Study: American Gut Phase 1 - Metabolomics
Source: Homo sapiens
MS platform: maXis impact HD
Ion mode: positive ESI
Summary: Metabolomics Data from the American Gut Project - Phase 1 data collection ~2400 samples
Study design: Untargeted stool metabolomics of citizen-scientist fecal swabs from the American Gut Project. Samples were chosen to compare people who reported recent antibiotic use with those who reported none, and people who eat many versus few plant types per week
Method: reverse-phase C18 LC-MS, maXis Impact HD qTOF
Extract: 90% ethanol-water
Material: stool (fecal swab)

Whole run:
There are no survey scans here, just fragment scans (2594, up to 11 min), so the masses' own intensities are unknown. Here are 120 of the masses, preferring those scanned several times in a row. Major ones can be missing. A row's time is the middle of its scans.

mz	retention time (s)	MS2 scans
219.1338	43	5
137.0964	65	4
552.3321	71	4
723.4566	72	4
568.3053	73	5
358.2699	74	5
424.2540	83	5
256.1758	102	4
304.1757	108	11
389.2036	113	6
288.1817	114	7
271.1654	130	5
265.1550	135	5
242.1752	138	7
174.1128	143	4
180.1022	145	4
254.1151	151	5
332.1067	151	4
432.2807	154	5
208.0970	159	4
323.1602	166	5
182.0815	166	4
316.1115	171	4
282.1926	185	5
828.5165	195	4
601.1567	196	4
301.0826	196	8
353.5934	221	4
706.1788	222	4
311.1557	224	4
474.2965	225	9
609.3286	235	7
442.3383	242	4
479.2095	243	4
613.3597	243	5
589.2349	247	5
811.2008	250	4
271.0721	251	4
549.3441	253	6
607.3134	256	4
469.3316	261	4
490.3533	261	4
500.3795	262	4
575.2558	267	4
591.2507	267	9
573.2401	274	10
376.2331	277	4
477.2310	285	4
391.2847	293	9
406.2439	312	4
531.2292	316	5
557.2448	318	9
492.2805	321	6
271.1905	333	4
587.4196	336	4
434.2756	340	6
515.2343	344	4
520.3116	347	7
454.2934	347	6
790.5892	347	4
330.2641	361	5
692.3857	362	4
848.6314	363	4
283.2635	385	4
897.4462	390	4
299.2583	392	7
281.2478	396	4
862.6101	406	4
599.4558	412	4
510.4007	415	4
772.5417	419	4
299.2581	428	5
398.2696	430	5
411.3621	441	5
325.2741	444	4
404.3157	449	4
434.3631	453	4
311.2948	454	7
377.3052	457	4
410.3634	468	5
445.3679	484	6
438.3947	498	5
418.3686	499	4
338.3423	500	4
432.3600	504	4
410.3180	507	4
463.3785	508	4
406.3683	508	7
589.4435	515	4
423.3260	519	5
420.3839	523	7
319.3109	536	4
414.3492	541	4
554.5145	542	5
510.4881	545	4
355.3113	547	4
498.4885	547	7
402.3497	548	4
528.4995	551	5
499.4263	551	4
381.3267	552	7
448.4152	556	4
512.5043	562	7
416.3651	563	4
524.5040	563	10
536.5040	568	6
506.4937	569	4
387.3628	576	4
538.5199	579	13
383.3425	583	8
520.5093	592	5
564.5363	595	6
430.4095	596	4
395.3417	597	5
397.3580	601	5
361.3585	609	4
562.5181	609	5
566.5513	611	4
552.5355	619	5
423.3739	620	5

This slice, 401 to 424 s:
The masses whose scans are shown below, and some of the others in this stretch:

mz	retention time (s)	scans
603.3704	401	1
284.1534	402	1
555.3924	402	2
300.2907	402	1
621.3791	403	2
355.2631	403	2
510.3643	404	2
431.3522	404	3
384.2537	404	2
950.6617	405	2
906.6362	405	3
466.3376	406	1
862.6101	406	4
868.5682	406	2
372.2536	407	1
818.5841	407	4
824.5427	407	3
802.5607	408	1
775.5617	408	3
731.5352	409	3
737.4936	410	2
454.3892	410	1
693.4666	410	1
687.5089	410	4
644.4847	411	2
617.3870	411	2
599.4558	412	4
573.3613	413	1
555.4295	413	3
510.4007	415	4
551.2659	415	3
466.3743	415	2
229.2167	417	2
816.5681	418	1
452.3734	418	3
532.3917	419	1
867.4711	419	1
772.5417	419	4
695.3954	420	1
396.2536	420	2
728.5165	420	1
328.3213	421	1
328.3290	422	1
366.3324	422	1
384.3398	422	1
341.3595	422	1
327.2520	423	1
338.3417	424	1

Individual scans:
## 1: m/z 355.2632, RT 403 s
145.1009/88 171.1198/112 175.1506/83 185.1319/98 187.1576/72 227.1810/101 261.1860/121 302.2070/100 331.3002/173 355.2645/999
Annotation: Tentative composition C24H35O2+.

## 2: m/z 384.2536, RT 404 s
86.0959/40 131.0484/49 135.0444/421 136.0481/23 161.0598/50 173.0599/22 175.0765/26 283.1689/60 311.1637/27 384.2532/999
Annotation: Composition C24H34NO3+; not identified further. Confidence 1.00.

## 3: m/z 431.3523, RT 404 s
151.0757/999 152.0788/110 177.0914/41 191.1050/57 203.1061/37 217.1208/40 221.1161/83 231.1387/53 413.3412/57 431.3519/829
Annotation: Ion C28H47O3+, likely [M+H]+ of C28H46O3; structure open. Confidence 0.85. Likely class: Prenol lipids.
Possible structures for C28H46O3 [M+H]+ (probability): Cc1c(O)cc2c(c1C)OC(C)(C(=O)CCC(C)CCCC(C)CCCC(C)C)CC2 (in silico): 0.08; Cc1c(O)cc2c(c1C)OC(C)(CCCC(C)CCCC(C)CCCC(C)C)CC2=O: 0.04; something else: 0.88

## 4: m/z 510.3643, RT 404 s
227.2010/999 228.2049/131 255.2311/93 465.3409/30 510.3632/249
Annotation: Tentative composition C25H52NO9+. Confidence 0.66.
Possible structures for C25H48O9 [M+NH4]+ (probability): CCCCCCCCCCCC(=O)OCCOCCOCCOCCOCCOCC(=O)OC: 0.42; CCCCCCCCCCCC(=O)OCCOCCOCCOCCOCCOCCC(=O)O: 0.12; something else: 0.46

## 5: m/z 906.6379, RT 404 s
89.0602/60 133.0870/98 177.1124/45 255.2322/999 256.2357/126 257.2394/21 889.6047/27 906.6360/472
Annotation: Likely CCCCCCCCCCCCCC(=O)OCCOCCOCCOCCOCCOCCOCCOCCOCCOCCOCCOCCOCCOCCOCCO or a close isomer (C44H88O17, [M+NH4]+). Confidence 0.78. Likely class: Fatty Acyls.

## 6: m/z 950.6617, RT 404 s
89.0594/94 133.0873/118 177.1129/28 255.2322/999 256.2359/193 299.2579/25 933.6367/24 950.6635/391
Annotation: Likely CCCCCCCCCCCCCC(=O)OCCOCCOCCOCCOCCOCCOCCOCCOCCOCCOCCOCCOCCOCCOCCOCCO or a close isomer (C46H92O18, [M+NH4]+). Confidence 0.73. Likely class: Fatty Acyls.

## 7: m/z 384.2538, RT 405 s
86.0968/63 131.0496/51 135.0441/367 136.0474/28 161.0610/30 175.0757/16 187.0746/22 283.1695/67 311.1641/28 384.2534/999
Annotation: Level 3: C24H33NO3 | [M+H]+ | guineensine or isomer | CC(C)CNC(=O)C=CC=CCCCCCCC=Cc1ccc2c(c1)OCO2 Chain isomers are possible. Compound class: Organoheterocyclic compounds / Benzodioxoles.

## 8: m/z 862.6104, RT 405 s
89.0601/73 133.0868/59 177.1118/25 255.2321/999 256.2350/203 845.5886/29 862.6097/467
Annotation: Likely CCCCCCCCCCCCCC(=O)OCCOCCOCCOCCOCCOCCOCCOCCOCCOCCOCCOCCOCCOCCO or a close isomer (C42H84O16, [M+NH4]+). Confidence 0.78. Likely class: Fatty Acyls.

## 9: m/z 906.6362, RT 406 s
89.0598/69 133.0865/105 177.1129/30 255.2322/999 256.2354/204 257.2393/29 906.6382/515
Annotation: Likely CCCCCCCCCCCCCC(=O)OCCOCCOCCOCCOCCOCCOCCOCCOCCOCCOCCOCCOCCOCCOCCO or a close isomer (C44H88O17, [M+NH4]+). Confidence 0.78. Likely class: Fatty Acyls.

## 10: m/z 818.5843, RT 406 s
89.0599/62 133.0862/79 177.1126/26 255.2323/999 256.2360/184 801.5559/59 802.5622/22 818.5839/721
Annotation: Likely CCCCCCCCCCCCCC(=O)OCCOCCOCCOCCOCCOCCOCCOCCOCCOCCOCCOCCOCCO or a close isomer (C40H80O15, [M+NH4]+). Confidence 0.78.

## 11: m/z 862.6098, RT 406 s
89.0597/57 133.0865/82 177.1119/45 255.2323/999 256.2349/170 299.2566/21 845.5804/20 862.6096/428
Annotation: Likely CCCCCCCCCCCCCC(=O)OCCOCCOCCOCCOCCOCCOCCOCCOCCOCCOCCOCCOCCOCCO or a close isomer (C42H84O16, [M+NH4]+). Confidence 0.78.

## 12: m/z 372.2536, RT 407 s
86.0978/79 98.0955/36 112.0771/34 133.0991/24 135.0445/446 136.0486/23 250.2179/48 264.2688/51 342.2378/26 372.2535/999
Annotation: Formula candidates: C23H34NO3+ 0.17. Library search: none.

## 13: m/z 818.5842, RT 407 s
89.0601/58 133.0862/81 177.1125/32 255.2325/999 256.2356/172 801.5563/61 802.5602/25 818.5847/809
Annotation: Likely CCCCCCCCCCCCCC(=O)OCCOCCOCCOCCOCCOCCOCCOCCOCCOCCOCCOCCOCCO or a close isomer (C40H80O15, [M+NH4]+). Confidence 0.78. Likely class: Fatty Acyls.

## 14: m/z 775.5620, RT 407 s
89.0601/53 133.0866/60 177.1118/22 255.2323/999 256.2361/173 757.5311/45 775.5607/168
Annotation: Tentative composition C39H81O14+. The selected precursor is its M+2 isotope peak. Confidence 0.56.

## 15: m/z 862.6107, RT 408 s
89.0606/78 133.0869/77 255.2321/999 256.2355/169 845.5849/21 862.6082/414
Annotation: Likely CCCCCCCCCCCCCC(=O)OCCOCCOCCOCCOCCOCCOCCOCCOCCOCCOCCOCCOCCOCCO or a close isomer (C42H84O16, [M+NH4]+). Confidence 0.78. Likely class: Fatty Acyls.

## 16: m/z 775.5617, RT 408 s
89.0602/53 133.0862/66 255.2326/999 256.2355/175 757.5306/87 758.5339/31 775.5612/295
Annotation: Tentative composition C39H81O14+. The selected precursor is its M+2 isotope peak. Confidence 0.62.

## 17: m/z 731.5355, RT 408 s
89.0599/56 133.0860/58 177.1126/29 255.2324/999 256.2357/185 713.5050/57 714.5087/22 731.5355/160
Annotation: By mass alone: 133.0860 C6H13O3+, 89.0599 C4H9O2+. Formula: undetermined. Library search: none.

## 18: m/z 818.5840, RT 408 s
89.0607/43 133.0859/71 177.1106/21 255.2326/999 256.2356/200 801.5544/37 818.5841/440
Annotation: Likely CCCCCCCCCCCCCC(=O)OCCOCCOCCOCCOCCOCCOCCOCCOCCOCCOCCOCCOCCO or a close isomer (C40H80O15, [M+NH4]+). Confidence 0.78. Likely class: Fatty Acyls.

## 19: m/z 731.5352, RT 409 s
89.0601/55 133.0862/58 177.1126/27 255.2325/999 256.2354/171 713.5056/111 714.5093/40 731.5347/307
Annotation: By mass alone: 133.0862 C6H13O3+, 89.0601 C4H9O2+. Formula: undetermined. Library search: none.

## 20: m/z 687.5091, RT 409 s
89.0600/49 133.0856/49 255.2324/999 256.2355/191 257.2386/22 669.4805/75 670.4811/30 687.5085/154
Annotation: Tentative composition C35H73O12+. The selected precursor is its M+2 isotope peak. Confidence 0.65.

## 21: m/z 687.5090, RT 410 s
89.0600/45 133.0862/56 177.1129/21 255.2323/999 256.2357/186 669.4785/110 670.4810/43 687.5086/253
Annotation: Tentative composition C35H73O12+. The selected precursor is its M+2 isotope peak. Confidence 0.57.

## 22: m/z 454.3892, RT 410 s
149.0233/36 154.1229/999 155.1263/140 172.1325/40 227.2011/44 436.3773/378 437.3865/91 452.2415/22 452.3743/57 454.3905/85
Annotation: Tentative composition C27H52NO4+. Confidence 0.79.

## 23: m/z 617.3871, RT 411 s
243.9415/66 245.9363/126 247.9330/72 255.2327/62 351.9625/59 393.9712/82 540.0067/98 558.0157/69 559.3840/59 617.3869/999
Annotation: Tentative composition C30H58NaO11+. This scan alone may not settle the call.

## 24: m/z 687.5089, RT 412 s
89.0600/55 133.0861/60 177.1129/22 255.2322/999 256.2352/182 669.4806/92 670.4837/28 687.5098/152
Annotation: Tentative composition C35H73O12+. The selected precursor is its M+2 isotope peak. Confidence 0.67.

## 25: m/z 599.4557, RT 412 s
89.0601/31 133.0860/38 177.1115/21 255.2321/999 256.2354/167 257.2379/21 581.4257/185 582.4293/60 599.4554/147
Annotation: Tentative composition C31H65O10+. The selected precursor is its M+2 isotope peak. Confidence 0.62.

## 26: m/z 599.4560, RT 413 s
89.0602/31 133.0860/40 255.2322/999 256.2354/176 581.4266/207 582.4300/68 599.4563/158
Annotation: Tentative composition C31H65O10+. The selected precursor is its M+2 isotope peak. Confidence 0.59.

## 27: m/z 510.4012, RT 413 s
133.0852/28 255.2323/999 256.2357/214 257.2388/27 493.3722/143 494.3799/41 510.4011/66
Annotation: Tentatively CCCCCCCCCCCCCC(=O)OCCOCCOCCOCCOCCOCCO or a related isomer (C26H52O8, [M+NH4]+). Confidence 0.60.

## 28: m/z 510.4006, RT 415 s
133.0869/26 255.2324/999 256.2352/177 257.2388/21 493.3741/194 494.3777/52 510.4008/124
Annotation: Mass differences fit NH3 to 493.3741. Tentatively CCCCCCCCCCCCCC(=O)OCCOCCOCCOCCOCCOCCO or a related isomer (C26H52O8, [M+NH4]+). Confidence 0.60. Likely class: Fatty Acyls.

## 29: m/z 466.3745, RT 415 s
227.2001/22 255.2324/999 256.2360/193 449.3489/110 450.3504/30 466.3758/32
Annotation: Mass differences fit NH3 to 449.3489. Tentatively CCCCCCCCCCCCCC(=O)OCCOCCOCCOCCOCCO or a related isomer (C24H48O7, [M+NH4]+). Confidence 0.67. Likely class: Fatty Acyls.

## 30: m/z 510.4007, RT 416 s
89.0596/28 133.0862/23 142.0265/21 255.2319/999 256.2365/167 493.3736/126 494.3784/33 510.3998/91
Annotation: Mass differences fit NH3 to 493.3736. Tentatively CCCCCCCCCCCCCC(=O)OCCOCCOCCOCCOCCOCCO or a related isomer (C26H52O8, [M+NH4]+). Confidence 0.60.

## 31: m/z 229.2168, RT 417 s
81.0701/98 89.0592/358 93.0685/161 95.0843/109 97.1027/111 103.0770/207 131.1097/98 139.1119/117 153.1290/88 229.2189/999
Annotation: Formula: undetermined. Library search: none.

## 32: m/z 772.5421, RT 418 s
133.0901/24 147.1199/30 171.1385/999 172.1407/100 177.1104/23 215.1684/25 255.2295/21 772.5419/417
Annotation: Tentatively CCCCCCCC(=O)OCCOCCOCCOCCOCCOCCOCCOCCOCCOCCOCCOC(=O)CCCCCCC or a related isomer (C38H74O14, [M+NH4]+). This scan alone may not settle the call. Confidence 0.52.
Possible structures for C38H74O14 [M+NH4]+ (probability): CCCCCCCC(=O)OCCOCCOCCOCCOCCOCCOCCOCCOCCOCCOCCOC(=O)CCCCCCC: 0.23; CCCCCCCCCC(=O)OCCOCCOCCOCCOCCOCCOCCOCCOCCOCCOCCOC(=O)CCCCC: 0.19; CCCCCCCC(=O)OCCOCCOCCOCCOCCOCCOCCOCCOCCOCCOCCOC(=O)C(CC)CCCC: 0.11; CCCCC(CC)C(=O)OCCOCCOCCOCCOCCOCCOCCOCCOCCOCCOCCOC(=O)C(CC)CCCC: 0.04; something else: 0.43

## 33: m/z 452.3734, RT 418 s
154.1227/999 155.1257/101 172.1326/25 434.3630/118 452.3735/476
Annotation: Composition C27H50NO4+; not identified further. Confidence 1.00.

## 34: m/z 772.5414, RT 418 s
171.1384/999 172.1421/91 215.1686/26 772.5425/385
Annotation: [M+NH4]+ of C38H74O14, probably CCCCCCCC(=O)OCCOCCOCCOCCOCCOCCOCCOCCOCCOCCOCCOC(=O)CCCCCCC. Confidence 0.72. Likely class: Glycerolipids.
Possible structures for C38H74O14 [M+NH4]+ (probability): CCCCCCCC(=O)OCCOCCOCCOCCOCCOCCOCCOCCOCCOCCOCCOC(=O)CCCCCCC: 0.72; CCCCCCCC(=O)OCCOCCOCCOCCOCCOCCOCCOCCOCCOCCOCCOC(=O)C(CC)CCCC: 0.06; CCCCC(CC)C(=O)OCCOCCOCCOCCOCCOCCOCCOCCOCCOCCOCCOC(=O)C(CC)CCCC: 0.04; something else: 0.18

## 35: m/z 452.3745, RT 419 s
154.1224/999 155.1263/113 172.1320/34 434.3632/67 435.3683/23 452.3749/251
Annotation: Composition C27H50NO4+; not identified further. This scan alone may not settle the call. Confidence 0.96.

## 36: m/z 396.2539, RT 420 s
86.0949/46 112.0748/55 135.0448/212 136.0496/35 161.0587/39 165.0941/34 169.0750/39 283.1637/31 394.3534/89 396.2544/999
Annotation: Tentative composition C25H34NO3+.

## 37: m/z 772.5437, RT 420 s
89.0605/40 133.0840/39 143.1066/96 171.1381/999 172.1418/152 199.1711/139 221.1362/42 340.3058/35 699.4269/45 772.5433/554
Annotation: Tentatively CCCCCCCC(=O)OCCOCCOCCOCCOCCOCCOCCOCCOCCOCCOCCOC(=O)CCCCCCC or a related isomer (C38H74O14, [M+NH4]+). Confidence 0.52.
Possible structures for C38H74O14 [M+NH4]+ (probability): CCCCCCCC(=O)OCCOCCOCCOCCOCCOCCOCCOCCOCCOCCOCCOC(=O)CCCCCCC: 0.27; CCCCCCCCCC(=O)OCCOCCOCCOCCOCCOCCOCCOCCOCCOCCOCCOC(=O)CCCCC: 0.24; CCCCCCCC(=O)OCCOCCOCCOCCOCCOCCOCCOCCOCCOCCOCCOC(=O)C(CC)CCCC: 0.14; CCCCC(CC)C(=O)OCCOCCOCCOCCOCCOCCOCCOCCOCCOCCOCCOC(=O)C(CC)CCCC: 0.05; something else: 0.30

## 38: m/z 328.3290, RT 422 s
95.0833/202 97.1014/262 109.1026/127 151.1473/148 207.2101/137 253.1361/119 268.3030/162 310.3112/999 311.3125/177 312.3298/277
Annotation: By mass alone: 97.1014 C7H13+. Formula: undetermined. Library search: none.

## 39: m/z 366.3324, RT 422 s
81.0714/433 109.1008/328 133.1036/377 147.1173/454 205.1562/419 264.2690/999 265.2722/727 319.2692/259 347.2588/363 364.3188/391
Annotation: By mass alone: 147.1173 C11H15+, 109.1008 C8H13+. Formula: undetermined. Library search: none.

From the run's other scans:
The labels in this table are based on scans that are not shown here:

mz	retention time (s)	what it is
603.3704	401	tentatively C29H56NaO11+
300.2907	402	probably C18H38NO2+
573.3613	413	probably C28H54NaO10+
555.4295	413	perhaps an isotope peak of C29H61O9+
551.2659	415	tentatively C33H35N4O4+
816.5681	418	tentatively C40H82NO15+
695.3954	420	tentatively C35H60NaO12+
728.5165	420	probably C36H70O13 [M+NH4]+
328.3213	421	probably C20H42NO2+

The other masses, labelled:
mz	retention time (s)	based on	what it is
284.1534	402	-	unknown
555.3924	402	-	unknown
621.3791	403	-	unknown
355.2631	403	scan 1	tentatively C24H35O2+
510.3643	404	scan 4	tentatively C25H52NO9+
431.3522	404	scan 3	probably C28H46O3 [M+H]+
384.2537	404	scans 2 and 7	tentatively guineensine or an isomer, C24H33NO3 [M+H]+
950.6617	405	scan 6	likely CCCCCCCCCCCCCC(=O)OCCOCCOCCOCCOCCOCCOCCOCCOCCOCCOCCOCCOCCOCCOCCOCCO or an isomer, C46H92O18 [M+NH4]+, usually a lab contaminant
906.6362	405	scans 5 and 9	likely CCCCCCCCCCCCCC(=O)OCCOCCOCCOCCOCCOCCOCCOCCOCCOCCOCCOCCOCCOCCOCCO or an isomer, C44H88O17 [M+NH4]+, usually a lab contaminant
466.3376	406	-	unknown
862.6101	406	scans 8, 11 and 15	likely CCCCCCCCCCCCCC(=O)OCCOCCOCCOCCOCCOCCOCCOCCOCCOCCOCCOCCOCCOCCO or an isomer, C42H84O16 [M+NH4]+, usually a lab contaminant
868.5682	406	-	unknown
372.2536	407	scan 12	unknown
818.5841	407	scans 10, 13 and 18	likely CCCCCCCCCCCCCC(=O)OCCOCCOCCOCCOCCOCCOCCOCCOCCOCCOCCOCCOCCO or an isomer, C40H80O15 [M+NH4]+, usually a lab contaminant
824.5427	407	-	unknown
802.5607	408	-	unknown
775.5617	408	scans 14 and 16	perhaps an isotope peak of C39H81O14+
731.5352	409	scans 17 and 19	unknown
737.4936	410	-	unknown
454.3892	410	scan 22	tentatively C27H52NO4+
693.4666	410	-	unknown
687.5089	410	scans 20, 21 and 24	perhaps an isotope peak of C35H73O12+
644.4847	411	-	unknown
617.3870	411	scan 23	tentatively C30H58NaO11+
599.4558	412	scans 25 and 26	perhaps an isotope peak of C31H65O10+
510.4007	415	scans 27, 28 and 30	tentatively CCCCCCCCCCCCCC(=O)OCCOCCOCCOCCOCCOCCO or an isomer, C26H52O8 [M+NH4]+, usually a lab contaminant
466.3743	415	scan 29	tentatively CCCCCCCCCCCCCC(=O)OCCOCCOCCOCCOCCO or an isomer, C24H48O7 [M+NH4]+, usually a lab contaminant
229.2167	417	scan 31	unknown
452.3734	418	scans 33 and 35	C27H50NO4+
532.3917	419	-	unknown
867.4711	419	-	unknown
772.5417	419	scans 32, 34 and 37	likely CCCCCCCC(=O)OCCOCCOCCOCCOCCOCCOCCOCCOCCOCCOCCOC(=O)CCCCCCC, C38H74O14 [M+NH4]+, usually a lab contaminant
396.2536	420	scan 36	tentatively C25H34NO3+
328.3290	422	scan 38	unknown
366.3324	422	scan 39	unknown
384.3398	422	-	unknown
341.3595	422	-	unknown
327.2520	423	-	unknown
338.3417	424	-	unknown